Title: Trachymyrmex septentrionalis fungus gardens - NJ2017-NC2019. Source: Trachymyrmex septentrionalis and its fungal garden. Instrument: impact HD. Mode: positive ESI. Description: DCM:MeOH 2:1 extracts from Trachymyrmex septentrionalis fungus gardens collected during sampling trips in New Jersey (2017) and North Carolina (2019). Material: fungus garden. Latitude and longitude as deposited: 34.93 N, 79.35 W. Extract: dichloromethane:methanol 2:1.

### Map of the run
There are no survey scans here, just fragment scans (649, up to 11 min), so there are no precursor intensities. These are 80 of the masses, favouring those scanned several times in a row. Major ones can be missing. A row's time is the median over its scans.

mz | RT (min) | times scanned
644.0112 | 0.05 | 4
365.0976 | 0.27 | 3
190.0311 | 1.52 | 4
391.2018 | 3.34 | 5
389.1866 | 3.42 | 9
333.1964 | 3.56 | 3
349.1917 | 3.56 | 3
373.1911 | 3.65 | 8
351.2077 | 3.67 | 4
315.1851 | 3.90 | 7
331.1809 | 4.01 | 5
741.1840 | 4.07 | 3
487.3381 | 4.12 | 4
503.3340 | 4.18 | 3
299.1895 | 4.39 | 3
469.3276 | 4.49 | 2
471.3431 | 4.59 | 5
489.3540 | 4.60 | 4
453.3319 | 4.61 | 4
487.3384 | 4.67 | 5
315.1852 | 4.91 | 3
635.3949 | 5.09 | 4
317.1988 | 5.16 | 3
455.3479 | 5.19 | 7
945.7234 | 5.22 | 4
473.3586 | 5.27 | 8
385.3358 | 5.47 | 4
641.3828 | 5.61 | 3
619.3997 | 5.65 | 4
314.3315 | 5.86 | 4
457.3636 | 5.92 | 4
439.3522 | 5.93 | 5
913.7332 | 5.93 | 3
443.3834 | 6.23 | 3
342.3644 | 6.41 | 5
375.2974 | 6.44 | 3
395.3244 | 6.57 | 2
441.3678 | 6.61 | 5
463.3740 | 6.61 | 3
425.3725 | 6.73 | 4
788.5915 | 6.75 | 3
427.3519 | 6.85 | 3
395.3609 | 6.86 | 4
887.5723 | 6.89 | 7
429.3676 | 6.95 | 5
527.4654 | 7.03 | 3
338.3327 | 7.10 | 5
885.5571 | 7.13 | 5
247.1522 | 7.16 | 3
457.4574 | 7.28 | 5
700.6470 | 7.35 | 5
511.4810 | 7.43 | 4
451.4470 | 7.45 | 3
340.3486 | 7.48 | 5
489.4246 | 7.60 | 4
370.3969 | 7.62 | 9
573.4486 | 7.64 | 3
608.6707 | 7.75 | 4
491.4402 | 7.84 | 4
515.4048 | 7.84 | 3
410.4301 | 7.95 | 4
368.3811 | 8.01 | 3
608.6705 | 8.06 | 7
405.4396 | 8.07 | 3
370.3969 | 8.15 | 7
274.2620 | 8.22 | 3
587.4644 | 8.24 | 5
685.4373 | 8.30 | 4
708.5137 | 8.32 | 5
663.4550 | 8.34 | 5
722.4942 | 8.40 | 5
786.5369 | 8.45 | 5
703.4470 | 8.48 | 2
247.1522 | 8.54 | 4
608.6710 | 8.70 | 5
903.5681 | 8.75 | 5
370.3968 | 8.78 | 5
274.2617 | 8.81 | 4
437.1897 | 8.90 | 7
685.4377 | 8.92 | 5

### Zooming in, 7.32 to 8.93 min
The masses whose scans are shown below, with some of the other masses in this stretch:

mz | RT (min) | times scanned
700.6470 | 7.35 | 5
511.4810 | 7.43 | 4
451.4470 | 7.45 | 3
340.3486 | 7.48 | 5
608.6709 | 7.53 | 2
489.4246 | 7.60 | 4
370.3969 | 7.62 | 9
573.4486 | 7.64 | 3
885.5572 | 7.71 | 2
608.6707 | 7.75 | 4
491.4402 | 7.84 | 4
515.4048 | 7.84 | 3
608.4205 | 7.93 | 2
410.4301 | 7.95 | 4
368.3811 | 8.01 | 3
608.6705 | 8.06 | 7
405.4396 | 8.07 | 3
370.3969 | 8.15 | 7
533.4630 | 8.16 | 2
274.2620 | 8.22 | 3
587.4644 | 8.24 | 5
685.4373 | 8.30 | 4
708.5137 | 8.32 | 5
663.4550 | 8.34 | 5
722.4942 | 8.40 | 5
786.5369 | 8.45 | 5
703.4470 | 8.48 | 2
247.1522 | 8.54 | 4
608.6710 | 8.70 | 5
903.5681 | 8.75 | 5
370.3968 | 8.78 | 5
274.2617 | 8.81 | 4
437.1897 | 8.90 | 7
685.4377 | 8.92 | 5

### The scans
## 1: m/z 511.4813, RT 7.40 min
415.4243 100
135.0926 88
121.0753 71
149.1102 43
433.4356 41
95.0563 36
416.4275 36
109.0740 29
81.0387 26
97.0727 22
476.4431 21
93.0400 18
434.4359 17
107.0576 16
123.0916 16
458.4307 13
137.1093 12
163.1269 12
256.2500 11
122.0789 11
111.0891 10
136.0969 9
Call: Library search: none. Formula: undetermined. Neutral losses: H2O + NH3 to 476.4431. Low-mass fragments fit 123.0916 C7H11N2+.

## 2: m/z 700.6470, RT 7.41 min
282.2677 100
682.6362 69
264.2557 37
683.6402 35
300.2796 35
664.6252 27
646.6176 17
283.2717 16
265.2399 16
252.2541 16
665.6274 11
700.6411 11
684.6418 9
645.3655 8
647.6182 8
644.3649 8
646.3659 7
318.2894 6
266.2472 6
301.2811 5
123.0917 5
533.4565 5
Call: Best ion formula, uncertain: C42H86NO6+. A better scan would help confirm this.

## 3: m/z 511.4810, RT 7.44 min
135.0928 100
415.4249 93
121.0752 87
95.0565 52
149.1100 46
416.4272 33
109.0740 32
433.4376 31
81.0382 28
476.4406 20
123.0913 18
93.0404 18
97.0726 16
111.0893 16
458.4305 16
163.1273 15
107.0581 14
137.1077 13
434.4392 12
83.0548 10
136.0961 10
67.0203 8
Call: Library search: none. Formula: undetermined. Low-mass fragments fit 137.1077 C8H13N2+, 123.0913 C7H11N2+.

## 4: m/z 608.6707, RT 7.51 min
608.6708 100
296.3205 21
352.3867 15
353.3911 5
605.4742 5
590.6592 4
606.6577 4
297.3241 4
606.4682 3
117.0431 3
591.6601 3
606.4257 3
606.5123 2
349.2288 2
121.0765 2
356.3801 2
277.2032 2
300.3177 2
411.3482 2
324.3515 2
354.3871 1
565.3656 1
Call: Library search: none. Formula: undetermined. Neutral losses: H2O to 590.6592. Low-mass fragments fit 121.0765 C7H9N2+.

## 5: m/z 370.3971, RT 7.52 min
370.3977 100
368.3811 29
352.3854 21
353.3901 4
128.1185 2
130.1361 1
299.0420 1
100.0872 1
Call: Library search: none. Formula: undetermined. Neutral losses: H2O to 352.3854. Low-mass fragments fit 128.1185 C6H14N3+.

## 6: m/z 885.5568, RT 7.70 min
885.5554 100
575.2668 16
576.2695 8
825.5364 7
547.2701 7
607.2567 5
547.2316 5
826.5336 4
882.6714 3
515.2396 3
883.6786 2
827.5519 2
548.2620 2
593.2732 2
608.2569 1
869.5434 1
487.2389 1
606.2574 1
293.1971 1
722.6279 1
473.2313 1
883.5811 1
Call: Best ion formula, uncertain: C55H73N4O6+. A better scan would help confirm this.

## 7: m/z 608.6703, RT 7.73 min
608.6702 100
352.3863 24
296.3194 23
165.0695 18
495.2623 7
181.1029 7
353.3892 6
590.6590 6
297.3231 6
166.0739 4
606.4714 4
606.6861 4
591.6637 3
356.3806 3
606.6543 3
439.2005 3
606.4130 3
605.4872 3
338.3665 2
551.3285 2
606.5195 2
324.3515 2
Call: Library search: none. Formula: undetermined. Neutral losses: H2O to 590.6590.

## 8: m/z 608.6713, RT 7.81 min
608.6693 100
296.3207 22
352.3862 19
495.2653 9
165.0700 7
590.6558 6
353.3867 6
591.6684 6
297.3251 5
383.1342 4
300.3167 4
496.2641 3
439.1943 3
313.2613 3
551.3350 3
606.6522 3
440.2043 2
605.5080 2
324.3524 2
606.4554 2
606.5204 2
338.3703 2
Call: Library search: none. Formula: undetermined. Low-mass fragments fit 165.0700 C13H9+.

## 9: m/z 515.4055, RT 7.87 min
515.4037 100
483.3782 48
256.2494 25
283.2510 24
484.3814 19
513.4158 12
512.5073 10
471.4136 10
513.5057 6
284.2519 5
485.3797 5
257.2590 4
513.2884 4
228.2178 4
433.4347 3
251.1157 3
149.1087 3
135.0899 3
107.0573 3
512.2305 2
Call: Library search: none. Formula: undetermined. Neutral losses: CH4O to 483.3782, CO2 to 471.4136.

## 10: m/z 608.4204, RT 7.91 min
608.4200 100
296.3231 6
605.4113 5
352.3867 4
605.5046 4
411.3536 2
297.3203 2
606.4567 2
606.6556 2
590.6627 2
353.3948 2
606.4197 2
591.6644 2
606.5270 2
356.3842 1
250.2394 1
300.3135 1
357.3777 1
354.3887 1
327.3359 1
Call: Best ion formula, uncertain: C36H60NNaO3P+. Another ion of the same compound would help confirm this.

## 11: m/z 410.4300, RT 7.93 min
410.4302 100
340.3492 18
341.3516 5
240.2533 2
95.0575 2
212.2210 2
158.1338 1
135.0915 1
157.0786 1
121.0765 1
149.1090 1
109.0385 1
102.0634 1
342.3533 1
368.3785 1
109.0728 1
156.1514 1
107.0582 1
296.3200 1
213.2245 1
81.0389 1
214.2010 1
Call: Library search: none. Formula: undetermined. Low-mass fragments fit 135.0915 C8H11N2+, 121.0765 C7H9N2+.

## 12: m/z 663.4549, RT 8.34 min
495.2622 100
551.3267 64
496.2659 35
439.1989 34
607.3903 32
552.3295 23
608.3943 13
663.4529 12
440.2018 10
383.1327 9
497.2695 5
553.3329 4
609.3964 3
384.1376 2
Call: Composition C42H64O4P+; not identified further. A better scan would help confirm this.

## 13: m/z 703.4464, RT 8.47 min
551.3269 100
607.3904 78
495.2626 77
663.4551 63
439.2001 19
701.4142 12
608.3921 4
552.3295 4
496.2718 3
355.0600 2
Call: Best ion formula, uncertain: C42H65NaO5P+.
Peak assignments: 439.2001 C24H33NaO4P+; 495.2626 C28H41NaO4P+; 663.4551 C42H64O4P+ (HNaO lost)

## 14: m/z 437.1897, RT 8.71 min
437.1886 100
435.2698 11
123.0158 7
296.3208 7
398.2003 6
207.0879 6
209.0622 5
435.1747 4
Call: Best ion formula, uncertain: C25H29N2O3S+. A better scan would help confirm this.

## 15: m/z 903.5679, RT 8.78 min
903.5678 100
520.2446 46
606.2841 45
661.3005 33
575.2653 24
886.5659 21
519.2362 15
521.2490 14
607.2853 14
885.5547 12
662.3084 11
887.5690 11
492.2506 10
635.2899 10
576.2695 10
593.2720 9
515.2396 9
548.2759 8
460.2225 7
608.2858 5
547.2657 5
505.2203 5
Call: Best ion formula, uncertain: C55H75N4O7+. A better scan would help confirm this.
Peak assignments: 460.2225 C27H30N3O4+; 505.2203 C28H31N3O6+•; 520.2446 C29H34N3O6+; 548.2759 C31H38N3O6+; 575.2653 C35H35N4O4+; 606.2841 C38H40NO6+; 661.3005 C39H41N4O6+; 662.3084 C39H42N4O6+•; 885.5547 C55H73N4O6+ (H2O lost); 903.5678 C55H75N4O7+ (precursor)

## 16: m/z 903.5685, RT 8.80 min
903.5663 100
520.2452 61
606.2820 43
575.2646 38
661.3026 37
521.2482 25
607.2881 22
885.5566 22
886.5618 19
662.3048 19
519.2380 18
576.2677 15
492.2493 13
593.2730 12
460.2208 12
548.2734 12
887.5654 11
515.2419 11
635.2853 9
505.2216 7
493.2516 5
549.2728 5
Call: C55H75N4O7+; most likely C55H74N4O7 as [M+H]+. No structure assigned. A better scan would help confirm this.
Peak assignments: 460.2208 C24H32N2O7+•; 492.2493 C28H34N3O5+; 505.2216 C30H33O7+; 515.2419 C32H35O6+; 520.2452 C29H34N3O6+; 575.2646 C35H35N4O4+; 606.2820 C36H38N4O5+•; 635.2853 C37H39N4O6+; 661.3026 C39H41N4O6+; 886.5618 C55H74N4O6+•; 903.5663 C55H75N4O7+ (precursor)

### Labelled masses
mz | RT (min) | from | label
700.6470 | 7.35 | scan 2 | tentatively C42H86NO6+
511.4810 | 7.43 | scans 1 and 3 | unassigned
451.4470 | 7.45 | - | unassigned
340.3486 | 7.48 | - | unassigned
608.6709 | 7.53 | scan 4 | unassigned
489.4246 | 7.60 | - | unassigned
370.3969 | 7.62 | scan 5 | unassigned
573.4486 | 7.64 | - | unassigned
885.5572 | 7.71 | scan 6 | tentatively C55H73N4O6+
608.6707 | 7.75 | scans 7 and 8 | unassigned
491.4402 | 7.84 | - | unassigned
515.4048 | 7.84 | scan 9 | unassigned
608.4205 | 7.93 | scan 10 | tentatively C36H60NNaO3P+
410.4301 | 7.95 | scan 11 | unassigned
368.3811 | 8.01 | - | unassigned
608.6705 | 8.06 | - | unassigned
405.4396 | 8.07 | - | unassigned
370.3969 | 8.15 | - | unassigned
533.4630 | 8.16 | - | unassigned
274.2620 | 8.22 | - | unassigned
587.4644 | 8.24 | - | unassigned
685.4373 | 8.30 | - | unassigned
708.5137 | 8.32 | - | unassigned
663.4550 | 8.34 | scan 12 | probably C42H64O4P+
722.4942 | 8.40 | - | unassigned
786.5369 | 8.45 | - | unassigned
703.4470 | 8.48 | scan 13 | tentatively C42H65NaO5P+
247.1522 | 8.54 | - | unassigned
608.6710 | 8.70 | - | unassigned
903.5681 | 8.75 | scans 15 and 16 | probably C55H74N4O7 [M+H]+
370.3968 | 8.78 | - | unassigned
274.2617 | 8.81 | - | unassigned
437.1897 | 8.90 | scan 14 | tentatively C25H29N2O3S+
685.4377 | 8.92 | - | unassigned